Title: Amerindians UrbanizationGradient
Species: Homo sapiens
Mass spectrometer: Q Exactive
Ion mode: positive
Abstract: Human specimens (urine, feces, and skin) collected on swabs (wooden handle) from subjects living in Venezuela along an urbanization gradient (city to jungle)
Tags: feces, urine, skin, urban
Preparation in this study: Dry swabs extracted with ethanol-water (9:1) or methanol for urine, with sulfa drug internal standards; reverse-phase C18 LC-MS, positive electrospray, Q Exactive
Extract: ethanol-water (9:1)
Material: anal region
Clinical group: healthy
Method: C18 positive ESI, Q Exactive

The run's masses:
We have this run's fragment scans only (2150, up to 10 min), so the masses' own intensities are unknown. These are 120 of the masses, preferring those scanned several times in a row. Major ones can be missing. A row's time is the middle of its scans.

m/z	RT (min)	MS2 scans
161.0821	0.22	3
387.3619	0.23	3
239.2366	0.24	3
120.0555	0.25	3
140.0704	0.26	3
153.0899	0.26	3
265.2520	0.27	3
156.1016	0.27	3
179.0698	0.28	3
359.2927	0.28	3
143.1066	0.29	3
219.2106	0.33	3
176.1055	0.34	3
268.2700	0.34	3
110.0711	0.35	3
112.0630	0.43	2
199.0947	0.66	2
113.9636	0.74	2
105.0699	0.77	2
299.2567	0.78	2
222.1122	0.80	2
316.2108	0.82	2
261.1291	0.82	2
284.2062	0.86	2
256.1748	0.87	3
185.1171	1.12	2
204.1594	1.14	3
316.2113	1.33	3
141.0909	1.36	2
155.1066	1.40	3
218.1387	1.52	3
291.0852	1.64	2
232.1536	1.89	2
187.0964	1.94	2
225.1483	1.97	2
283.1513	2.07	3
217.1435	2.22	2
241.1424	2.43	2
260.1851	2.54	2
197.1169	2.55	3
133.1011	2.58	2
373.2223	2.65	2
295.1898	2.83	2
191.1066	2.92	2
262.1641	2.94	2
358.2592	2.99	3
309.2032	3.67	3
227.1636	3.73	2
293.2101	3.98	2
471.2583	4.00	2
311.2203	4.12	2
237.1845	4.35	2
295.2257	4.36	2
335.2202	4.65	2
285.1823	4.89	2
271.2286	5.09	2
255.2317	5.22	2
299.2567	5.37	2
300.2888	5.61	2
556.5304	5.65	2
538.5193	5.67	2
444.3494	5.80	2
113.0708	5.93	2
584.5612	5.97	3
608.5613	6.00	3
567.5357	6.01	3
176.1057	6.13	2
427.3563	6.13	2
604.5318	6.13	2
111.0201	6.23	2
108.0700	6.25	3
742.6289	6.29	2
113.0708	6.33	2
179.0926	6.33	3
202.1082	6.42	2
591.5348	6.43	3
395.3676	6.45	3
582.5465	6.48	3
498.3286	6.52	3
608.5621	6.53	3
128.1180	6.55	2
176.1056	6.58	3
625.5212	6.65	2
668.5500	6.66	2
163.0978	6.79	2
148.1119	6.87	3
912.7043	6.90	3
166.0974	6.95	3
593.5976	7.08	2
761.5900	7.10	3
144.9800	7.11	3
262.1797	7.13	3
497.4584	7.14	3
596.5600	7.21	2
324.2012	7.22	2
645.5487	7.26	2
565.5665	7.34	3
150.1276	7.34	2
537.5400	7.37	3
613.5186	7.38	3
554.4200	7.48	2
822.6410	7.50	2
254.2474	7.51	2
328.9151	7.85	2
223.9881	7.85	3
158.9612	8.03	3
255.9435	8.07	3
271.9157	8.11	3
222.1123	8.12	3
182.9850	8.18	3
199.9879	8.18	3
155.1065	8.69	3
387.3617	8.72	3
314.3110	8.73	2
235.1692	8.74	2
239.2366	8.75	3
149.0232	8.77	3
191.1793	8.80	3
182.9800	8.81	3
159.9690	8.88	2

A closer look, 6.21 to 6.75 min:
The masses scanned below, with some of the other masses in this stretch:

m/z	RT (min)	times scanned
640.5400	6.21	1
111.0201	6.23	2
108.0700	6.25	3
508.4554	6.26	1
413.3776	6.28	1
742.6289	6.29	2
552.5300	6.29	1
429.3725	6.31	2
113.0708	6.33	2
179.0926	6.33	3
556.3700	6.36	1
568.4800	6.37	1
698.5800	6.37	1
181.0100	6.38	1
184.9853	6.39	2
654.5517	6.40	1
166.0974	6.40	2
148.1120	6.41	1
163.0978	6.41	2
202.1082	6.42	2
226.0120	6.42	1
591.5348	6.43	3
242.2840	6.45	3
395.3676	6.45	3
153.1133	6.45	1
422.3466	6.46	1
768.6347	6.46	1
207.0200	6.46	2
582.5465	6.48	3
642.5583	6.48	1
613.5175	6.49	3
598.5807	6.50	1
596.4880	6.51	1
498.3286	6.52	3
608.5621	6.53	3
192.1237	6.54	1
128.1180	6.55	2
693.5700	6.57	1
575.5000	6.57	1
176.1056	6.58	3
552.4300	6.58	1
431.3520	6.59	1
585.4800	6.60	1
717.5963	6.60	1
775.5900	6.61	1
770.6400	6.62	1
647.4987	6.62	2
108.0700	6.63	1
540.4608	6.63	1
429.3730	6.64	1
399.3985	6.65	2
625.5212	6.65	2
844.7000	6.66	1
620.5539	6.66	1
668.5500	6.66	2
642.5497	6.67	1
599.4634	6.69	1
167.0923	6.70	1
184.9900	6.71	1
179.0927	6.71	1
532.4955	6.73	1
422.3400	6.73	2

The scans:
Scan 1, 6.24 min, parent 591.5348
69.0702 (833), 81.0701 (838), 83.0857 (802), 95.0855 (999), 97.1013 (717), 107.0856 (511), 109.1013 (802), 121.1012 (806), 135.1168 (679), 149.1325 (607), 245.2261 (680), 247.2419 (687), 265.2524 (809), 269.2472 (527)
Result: Ion formula C38H71O4+; adduct and structure open. Estimated probability 0.91.
Annotated peaks:
  m/z 269.2472 C17H33O2+
  m/z 265.2524 C18H33O+
  m/z 247.2419 C18H31+
  m/z 245.2261 C18H29+
  m/z 149.1325 C11H17+
  m/z 135.1168 C10H15+
  m/z 109.1013 C8H13+
  m/z 107.0856 C8H11+
  m/z 97.1013 C7H13+
  m/z 95.0855 C7H11+
  m/z 83.0857 C6H11+
  m/z 81.0701 C6H9+
  m/z 69.0702 C5H9+

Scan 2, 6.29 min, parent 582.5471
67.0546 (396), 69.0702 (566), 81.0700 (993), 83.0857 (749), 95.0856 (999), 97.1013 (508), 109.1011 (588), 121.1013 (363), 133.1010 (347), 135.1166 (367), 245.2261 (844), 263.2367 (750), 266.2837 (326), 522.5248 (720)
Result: Ion formula C36H72NO4+; adduct and structure open. Estimated probability 0.98.
Annotated peaks:
  m/z 522.5248 C34H68NO2+ (C2H4O2 lost)
  m/z 266.2837 C18H36N+
  m/z 263.2367 C18H31O+
  m/z 245.2261 C18H29+
  m/z 135.1166 C10H15+
  m/z 109.1011 C8H13+
  m/z 97.1013 C7H13+
  m/z 95.0856 C7H11+
  m/z 83.0857 C6H11+
  m/z 81.0700 C6H9+
  m/z 69.0702 C5H9+
  m/z 67.0546 C5H7+

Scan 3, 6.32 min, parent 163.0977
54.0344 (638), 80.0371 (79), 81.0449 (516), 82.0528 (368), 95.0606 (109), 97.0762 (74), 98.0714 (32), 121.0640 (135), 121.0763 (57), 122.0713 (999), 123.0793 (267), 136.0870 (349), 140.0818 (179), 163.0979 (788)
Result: Ion formula C8H11N4+; adduct and structure open. Estimated probability 1.00.
Annotated peaks:
  m/z 163.0979 C8H11N4+ precursor
  m/z 136.0870 C7H10N3+ (HCN lost)
  m/z 123.0793 C6H9N3+•
  m/z 122.0713 C6H8N3+ (C2H3N lost)
  m/z 121.0763 C7H9N2+ (CH2N2 lost)
  m/z 121.0640 C6H7N3+•
  m/z 97.0762 C5H9N2+ (C3H2N2 lost)
  m/z 95.0606 C5H7N2+ (C3H4N2 lost)
  m/z 81.0449 C4H5N2+ (C4H6N2 lost)
  m/z 54.0344 C3H4N+

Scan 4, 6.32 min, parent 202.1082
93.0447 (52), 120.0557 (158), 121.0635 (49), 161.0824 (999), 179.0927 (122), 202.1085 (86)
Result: Ion formula C10H12N5+; adduct and structure open. Estimated probability 1.00.
Annotated peaks:
  m/z 202.1085 C10H12N5+ precursor
  m/z 161.0824 C8H9N4+ (C2H3N lost)
  m/z 120.0557 C6H6N3+ (C4H6N2 lost)
  m/z 93.0447 C5H5N2+

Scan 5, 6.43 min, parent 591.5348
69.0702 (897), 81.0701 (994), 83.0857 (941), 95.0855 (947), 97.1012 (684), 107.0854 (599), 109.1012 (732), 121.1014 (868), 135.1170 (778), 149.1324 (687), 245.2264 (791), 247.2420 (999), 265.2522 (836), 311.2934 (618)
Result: C38H71O4+; most likely C38H72O5 as [M+H-H2O]+. No structure assigned. Estimated probability 0.92. Likely class: Glycerolipids.
Annotated peaks:
  m/z 311.2934 C20H39O2+
  m/z 265.2522 C18H33O+
  m/z 247.2420 C18H31+
  m/z 245.2264 C18H29+
  m/z 149.1324 C11H17+
  m/z 135.1170 C10H15+
  m/z 109.1012 C8H13+
  m/z 107.0854 C8H11+
  m/z 97.1012 C7H13+
  m/z 95.0855 C7H11+
  m/z 83.0857 C6H11+
  m/z 81.0701 C6H9+
  m/z 69.0702 C5H9+

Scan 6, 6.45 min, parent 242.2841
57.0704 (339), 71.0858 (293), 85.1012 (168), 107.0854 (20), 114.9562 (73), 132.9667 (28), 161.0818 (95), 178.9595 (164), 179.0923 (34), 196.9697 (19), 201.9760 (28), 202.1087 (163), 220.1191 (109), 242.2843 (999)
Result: Ion formula C16H36N+; adduct and structure open. Estimated probability 1.00. Likely class: Organonitrogen compounds. Possibly formed in the source.
Annotated peaks:
  m/z 242.2843 C16H36N+ precursor
  m/z 85.1012 C6H13+
  m/z 71.0858 C5H11+
  m/z 57.0704 C4H9+

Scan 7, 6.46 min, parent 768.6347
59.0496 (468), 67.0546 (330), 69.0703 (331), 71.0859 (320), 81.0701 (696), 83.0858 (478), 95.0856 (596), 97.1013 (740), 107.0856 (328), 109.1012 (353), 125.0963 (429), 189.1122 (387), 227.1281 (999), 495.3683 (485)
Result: Small ions: 109.1012 C8H13+, 107.0856 C8H11+, 97.1013 C7H13+, 95.0856 C7H11+, 83.0858 C6H11+, 81.0701 C6H9+, 71.0859 C5H11+, 69.0703 C5H9+, 67.0546 C5H7+, 59.0496 C3H7O+.

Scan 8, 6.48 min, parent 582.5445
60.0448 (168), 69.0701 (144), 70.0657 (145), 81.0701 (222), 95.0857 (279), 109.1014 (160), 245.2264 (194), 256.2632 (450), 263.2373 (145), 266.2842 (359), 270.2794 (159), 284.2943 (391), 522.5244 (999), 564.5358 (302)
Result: Ion formula C36H72NO4+; adduct and structure open. This scan alone may not settle the call. Estimated probability 0.96.
Annotated peaks:
  m/z 564.5358 C36H70NO3+ (H2O lost)
  m/z 522.5244 C34H68NO2+ (C2H4O2 lost)
  m/z 284.2943 C18H38NO+
  m/z 270.2794 C17H36NO+
  m/z 266.2842 C18H36N+
  m/z 263.2373 C18H31O+
  m/z 256.2632 C16H34NO+
  m/z 245.2264 C18H29+
  m/z 109.1014 C8H13+
  m/z 95.0857 C7H11+
  m/z 81.0701 C6H9+
  m/z 69.0701 C5H9+

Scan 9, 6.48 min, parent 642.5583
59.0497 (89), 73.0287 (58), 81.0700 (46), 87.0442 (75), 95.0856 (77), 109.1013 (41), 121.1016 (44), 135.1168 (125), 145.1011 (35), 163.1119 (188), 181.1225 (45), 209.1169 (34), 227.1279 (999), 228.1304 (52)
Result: Small ions: 135.1168 C10H15+, 95.0856 C7H11+, 87.0442 C4H7O2+, 73.0287 C3H5O2+, 59.0497 C3H7O+. Ranked ion formulas (unconfirmed): C38H77NO4P+, score 0.14.

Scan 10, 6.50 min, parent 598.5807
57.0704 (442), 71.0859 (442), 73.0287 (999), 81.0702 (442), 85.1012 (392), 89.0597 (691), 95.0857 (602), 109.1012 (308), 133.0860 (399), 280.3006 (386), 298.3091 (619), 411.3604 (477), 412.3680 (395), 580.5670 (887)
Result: C37H76NO4+; most likely C37H75NO4 as [M+H]+. No structure assigned. Estimated probability 0.96.
Annotated peaks:
  m/z 580.5670 C37H74NO3+ (H2O lost)
  m/z 298.3091 C19H40NO+
  m/z 280.3006 C19H38N+
  m/z 109.1012 C8H13+
  m/z 95.0857 C7H11+
  m/z 85.1012 C6H13+
  m/z 81.0702 C6H9+
  m/z 73.0287 C3H5O2+
  m/z 71.0859 C5H11+
  m/z 57.0704 C4H9+

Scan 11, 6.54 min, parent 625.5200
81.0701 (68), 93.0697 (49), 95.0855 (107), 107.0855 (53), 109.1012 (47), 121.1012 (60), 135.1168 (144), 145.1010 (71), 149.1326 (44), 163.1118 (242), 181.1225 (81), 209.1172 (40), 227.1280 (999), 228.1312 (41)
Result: Small ions: 145.1010 C11H13+, 135.1168 C10H15+, 107.0855 C8H11+, 95.0855 C7H11+, 81.0701 C6H9+. Ranked ion formulas (unconfirmed): C41H69O4+, score 0.38.

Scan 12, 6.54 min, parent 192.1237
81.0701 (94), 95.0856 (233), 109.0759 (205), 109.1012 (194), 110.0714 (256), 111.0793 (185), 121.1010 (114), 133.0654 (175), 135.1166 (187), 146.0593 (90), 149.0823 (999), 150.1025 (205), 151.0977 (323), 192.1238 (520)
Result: Ion formula C9H14N5+; adduct and structure open. Estimated probability 0.99.
Annotated peaks:
  m/z 192.1238 C9H14N5+ precursor
  m/z 151.0977 C7H11N4+ (C2H3N lost)
  m/z 150.1025 C8H12N3+ (CH2N2 lost)
  m/z 149.0823 C7H9N4+ (C2H5N lost)
  m/z 110.0714 C5H8N3+ (C4H6N2 lost)
  m/z 109.0759 C6H9N2+ (C3H5N3 lost)
  m/z 81.0701 C6H9+

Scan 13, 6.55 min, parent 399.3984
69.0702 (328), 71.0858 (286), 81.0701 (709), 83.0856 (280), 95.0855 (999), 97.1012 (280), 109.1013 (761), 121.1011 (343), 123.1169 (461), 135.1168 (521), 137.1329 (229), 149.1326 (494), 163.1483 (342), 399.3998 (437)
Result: Ion formula C29H51+; adduct and structure open. Estimated probability 0.92.
Annotated peaks:
  m/z 399.3998 C29H51+ precursor
  m/z 163.1483 C12H19+
  m/z 149.1326 C11H17+
  m/z 137.1329 C10H17+
  m/z 135.1168 C10H15+
  m/z 123.1169 C9H15+
  m/z 109.1013 C8H13+
  m/z 97.1012 C7H13+
  m/z 95.0855 C7H11+
  m/z 83.0856 C6H11+
  m/z 81.0701 C6H9+
  m/z 71.0858 C5H11+
  m/z 69.0702 C5H9+

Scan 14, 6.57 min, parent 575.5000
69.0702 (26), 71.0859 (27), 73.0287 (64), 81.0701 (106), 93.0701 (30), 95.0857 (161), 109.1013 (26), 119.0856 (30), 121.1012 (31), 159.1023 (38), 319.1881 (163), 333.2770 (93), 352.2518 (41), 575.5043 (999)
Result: Small ions: 159.1023 C8H15O3+, 119.0856 C9H11+, 109.1013 C8H13+, 95.0857 C7H11+, 93.0701 C7H9+, 81.0701 C6H9+, 73.0287 C3H5O2+, 71.0859 C5H11+, 69.0702 C5H9+.

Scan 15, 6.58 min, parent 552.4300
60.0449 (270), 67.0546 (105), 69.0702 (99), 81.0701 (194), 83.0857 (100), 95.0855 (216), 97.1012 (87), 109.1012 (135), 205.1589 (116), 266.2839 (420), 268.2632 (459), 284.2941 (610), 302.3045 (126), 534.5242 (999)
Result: Small ions: 109.1012 C8H13+, 97.1012 C7H13+, 95.0855 C7H11+, 83.0857 C6H11+, 81.0701 C6H9+, 69.0702 C5H9+, 67.0546 C5H7+, 60.0449 C2H6NO+.

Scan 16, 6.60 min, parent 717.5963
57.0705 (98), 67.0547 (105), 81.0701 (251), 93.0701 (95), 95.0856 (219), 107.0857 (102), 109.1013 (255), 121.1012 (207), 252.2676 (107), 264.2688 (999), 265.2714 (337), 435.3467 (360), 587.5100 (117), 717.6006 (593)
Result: A weak lead: HexCer 34:1;O2, C40H77NO8, [M+NH4]+. Estimated probability 0.58.
Annotated peaks:
  m/z 717.6006 C40H81N2O8+ precursor
  m/z 264.2688 C18H34N+
  m/z 252.2676 C17H34N+
  m/z 109.1013 C8H13+
  m/z 107.0857 C8H11+
  m/z 95.0856 C7H11+
  m/z 93.0701 C7H9+
  m/z 81.0701 C6H9+
  m/z 67.0547 C5H7+
  m/z 57.0705 C4H9+

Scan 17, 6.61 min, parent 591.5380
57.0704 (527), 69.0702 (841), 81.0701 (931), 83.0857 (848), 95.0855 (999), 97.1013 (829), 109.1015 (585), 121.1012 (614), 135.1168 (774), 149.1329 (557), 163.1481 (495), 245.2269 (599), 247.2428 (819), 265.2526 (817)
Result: C38H71O4+; most likely C38H72O5 as [M+H-H2O]+. No structure assigned. Estimated probability 0.92.
Annotated peaks:
  m/z 265.2526 C18H33O+
  m/z 247.2428 C18H31+
  m/z 245.2269 C18H29+
  m/z 163.1481 C12H19+
  m/z 149.1329 C11H17+
  m/z 135.1168 C10H15+
  m/z 109.1015 C8H13+
  m/z 97.1013 C7H13+
  m/z 95.0855 C7H11+
  m/z 83.0857 C6H11+
  m/z 81.0701 C6H9+
  m/z 69.0702 C5H9+
  m/z 57.0704 C4H9+

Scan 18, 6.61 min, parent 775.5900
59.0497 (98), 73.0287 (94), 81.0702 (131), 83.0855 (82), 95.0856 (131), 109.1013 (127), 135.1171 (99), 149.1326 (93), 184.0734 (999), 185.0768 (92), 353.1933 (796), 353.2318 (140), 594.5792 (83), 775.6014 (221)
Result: Ion formula probably C42H84N2O8P+. This ion alone may not settle the call. Estimated probability 0.72.
Annotated peaks:
  m/z 775.6014 C42H84N2O8P+ precursor
  m/z 594.5792 C38H76NO3+
  m/z 353.2318 C20H33O5+
  m/z 184.0734 C5H15NO4P+
  m/z 149.1326 C11H17+
  m/z 135.1171 C10H15+
  m/z 109.1013 C8H13+
  m/z 95.0856 C7H11+
  m/z 83.0855 C6H11+
  m/z 81.0702 C6H9+
  m/z 73.0287 C3H5O2+
  m/z 59.0497 C3H7O+

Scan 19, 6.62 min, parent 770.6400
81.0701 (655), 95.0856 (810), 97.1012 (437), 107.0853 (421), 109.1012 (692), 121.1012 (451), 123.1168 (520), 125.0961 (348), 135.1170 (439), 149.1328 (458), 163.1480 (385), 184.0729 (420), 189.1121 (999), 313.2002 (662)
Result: Small ions: 163.1480 C12H19+, 149.1328 C11H17+, 135.1170 C10H15+, 123.1168 C9H15+, 109.1012 C8H13+, 107.0853 C8H11+, 97.1012 C7H13+, 95.0856 C7H11+, 81.0701 C6H9+.

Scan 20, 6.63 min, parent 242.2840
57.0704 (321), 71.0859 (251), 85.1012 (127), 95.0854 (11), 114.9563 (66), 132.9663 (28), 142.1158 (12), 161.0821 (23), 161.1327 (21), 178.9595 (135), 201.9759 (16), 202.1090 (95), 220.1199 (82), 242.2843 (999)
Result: Ion formula C16H36N+; adduct and structure open. Estimated probability 1.00. Likely class: Organonitrogen compounds.
Annotated peaks:
  m/z 242.2843 C16H36N+ precursor
  m/z 85.1012 C6H13+
  m/z 71.0859 C5H11+
  m/z 57.0704 C4H9+

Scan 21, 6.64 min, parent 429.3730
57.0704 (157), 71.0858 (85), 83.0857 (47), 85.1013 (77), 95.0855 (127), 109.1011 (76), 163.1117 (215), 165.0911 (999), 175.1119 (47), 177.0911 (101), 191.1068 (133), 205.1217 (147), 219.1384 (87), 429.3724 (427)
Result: Ion formula C29H49O2+; adduct and structure open. Estimated probability 0.99. Likely class: Prenol lipids.
Annotated peaks:
  m/z 429.3724 C29H49O2+ precursor
  m/z 219.1384 C14H19O2+
  m/z 205.1217 C13H17O2+
  m/z 191.1068 C12H15O2+
  m/z 177.0911 C11H13O2+
  m/z 175.1119 C12H15O+
  m/z 165.0911 C10H13O2+
  m/z 163.1117 C11H15O+
  m/z 109.1011 C8H13+
  m/z 95.0855 C7H11+
  m/z 85.1013 C6H13+
  m/z 83.0857 C6H11+
  m/z 71.0858 C5H11+
  m/z 57.0704 C4H9+

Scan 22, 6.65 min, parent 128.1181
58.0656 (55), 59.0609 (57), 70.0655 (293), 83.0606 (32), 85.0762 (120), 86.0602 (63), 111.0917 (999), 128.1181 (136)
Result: Ion formula C6H14N3+; adduct and structure open. Estimated probability 1.00.
Annotated peaks:
  m/z 128.1181 C6H14N3+ precursor
  m/z 111.0917 C6H11N2+ (NH3 lost)
  m/z 85.0762 C4H9N2+ (C2H5N lost)
  m/z 70.0655 C4H8N+ (C2H6N2 lost)
  m/z 59.0609 C2H7N2+ (C4H7N lost)
  m/z 58.0656 C3H8N+ (C3H6N2 lost)
Structure candidates for C6H13N3 [M+H]+, most likely first:
  2-(2-methyl-4,5-dihydroimidazol-1-yl)ethanamine, CC1=NCCN1CCN (0.10)
  other (0.90)

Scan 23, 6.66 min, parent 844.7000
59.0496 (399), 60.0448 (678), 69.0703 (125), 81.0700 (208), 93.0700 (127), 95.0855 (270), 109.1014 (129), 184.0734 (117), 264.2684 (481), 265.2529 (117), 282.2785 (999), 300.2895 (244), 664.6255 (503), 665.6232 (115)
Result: Small ions: 109.1014 C8H13+, 95.0855 C7H11+, 93.0700 C7H9+, 81.0700 C6H9+, 69.0703 C5H9+, 60.0448 C2H6NO+, 59.0496 C3H7O+.

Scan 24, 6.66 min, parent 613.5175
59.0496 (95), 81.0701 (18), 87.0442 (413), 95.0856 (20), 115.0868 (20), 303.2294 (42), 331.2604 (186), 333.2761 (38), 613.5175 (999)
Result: Ion formula C38H70NaO4+; adduct and structure open. This ion alone may not settle the call. Estimated probability 0.96.
Annotated peaks:
  m/z 613.5175 C38H70NaO4+ precursor
  m/z 333.2761 C20H38NaO2+
  m/z 331.2604 C20H36NaO2+
  m/z 303.2294 C18H32NaO2+
  m/z 95.0856 C7H11+
  m/z 87.0442 C4H7O2+
  m/z 81.0701 C6H9+
  m/z 59.0496 C3H7O+

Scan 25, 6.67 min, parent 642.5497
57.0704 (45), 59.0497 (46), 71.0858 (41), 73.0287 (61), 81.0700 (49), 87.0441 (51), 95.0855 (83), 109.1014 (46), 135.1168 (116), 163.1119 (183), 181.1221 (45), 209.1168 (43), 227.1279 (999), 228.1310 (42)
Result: Small ions: 135.1168 C10H15+, 95.0855 C7H11+, 87.0441 C4H7O2+, 73.0287 C3H5O2+.

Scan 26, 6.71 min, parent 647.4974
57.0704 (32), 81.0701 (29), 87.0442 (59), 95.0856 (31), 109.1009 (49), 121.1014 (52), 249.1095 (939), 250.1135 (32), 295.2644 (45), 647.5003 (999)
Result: Small ions: 109.1009 C8H13+, 87.0442 C4H7O2+. Ranked ion formulas (unconfirmed): C38H67N2O6+, score 0.21.

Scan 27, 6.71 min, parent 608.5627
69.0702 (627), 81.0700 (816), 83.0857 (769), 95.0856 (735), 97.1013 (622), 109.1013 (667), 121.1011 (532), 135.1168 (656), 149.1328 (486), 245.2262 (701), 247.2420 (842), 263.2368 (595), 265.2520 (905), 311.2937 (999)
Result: Ion formula C38H74NO4+; adduct and structure open. Estimated probability 0.99.
Annotated peaks:
  m/z 311.2937 C20H39O2+
  m/z 265.2520 C18H33O+
  m/z 263.2368 C18H31O+
  m/z 247.2420 C18H31+
  m/z 245.2262 C18H29+
  m/z 149.1328 C11H17+
  m/z 135.1168 C10H15+
  m/z 109.1013 C8H13+
  m/z 97.1013 C7H13+
  m/z 95.0856 C7H11+
  m/z 83.0857 C6H11+
  m/z 81.0700 C6H9+
  m/z 69.0702 C5H9+

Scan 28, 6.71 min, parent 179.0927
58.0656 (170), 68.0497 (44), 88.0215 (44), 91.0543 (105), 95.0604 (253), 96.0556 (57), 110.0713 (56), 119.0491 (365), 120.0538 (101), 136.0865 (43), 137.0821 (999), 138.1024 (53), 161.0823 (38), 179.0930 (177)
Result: Ion formula C8H11N4O+; adduct and structure open. Estimated probability 0.99.
Annotated peaks:
  m/z 179.0930 C8H11N4O+ precursor
  m/z 137.0821 C6H9N4+ (C2H2O lost)
  m/z 136.0865 C7H10N3+ (HNCO lost)
  m/z 110.0713 C5H8N3+ (C3H3NO lost)
  m/z 96.0556 C4H6N3+ (C4H5NO lost)
  m/z 95.0604 C5H7N2+ (C3H4N2O lost)
  m/z 68.0497 C4H6N+
  m/z 58.0656 C3H8N+

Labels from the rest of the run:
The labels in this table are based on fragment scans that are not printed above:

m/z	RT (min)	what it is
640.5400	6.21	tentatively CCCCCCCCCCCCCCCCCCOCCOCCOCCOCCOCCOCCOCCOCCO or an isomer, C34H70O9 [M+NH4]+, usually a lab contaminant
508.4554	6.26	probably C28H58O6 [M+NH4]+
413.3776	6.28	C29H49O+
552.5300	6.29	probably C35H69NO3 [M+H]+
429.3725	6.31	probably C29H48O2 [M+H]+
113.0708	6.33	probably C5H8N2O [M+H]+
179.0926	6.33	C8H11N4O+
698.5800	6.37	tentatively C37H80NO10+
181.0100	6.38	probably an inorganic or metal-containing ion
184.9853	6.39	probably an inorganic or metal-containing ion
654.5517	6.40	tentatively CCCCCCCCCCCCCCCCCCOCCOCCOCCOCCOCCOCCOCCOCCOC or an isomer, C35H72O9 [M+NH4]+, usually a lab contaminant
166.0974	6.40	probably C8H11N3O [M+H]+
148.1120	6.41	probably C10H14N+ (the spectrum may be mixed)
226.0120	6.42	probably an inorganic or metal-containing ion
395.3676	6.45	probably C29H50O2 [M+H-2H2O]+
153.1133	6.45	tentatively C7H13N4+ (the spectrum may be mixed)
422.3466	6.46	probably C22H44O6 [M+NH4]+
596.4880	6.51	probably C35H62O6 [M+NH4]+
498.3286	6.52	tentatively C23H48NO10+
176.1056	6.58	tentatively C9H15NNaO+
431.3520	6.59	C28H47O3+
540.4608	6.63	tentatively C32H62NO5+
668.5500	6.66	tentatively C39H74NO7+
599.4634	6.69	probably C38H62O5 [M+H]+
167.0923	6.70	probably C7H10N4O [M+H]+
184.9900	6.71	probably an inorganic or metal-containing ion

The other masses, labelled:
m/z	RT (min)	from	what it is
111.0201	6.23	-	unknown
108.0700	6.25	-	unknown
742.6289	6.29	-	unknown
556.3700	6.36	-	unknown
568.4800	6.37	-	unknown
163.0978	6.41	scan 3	C8H11N4+
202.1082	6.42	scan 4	C10H12N5+
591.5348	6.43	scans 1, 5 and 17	probably C38H72O5 [M+H-H2O]+
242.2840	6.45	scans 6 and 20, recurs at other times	C16H36N+ (perhaps background, or a peak's tail)
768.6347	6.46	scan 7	unknown
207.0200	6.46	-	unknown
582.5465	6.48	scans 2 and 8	C36H72NO4+
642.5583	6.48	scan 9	unknown
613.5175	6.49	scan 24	probably C38H70NaO4+
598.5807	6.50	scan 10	probably C37H75NO4 [M+H]+
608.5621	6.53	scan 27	C38H74NO4+
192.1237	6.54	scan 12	C9H14N5+
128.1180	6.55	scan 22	C6H14N3+
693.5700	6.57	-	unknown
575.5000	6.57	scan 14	unknown
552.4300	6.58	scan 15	unknown
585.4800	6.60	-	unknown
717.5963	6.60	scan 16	tentatively HexCer 34:1;O2, C40H77NO8 [M+NH4]+
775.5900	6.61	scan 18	tentatively C42H84N2O8P+
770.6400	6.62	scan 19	unknown
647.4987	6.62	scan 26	unknown
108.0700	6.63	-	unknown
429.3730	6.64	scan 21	C29H49O2+
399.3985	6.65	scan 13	C29H51+
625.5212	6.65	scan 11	unknown
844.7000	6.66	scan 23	unknown
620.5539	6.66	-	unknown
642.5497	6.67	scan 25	unknown
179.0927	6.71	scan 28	C8H11N4O+
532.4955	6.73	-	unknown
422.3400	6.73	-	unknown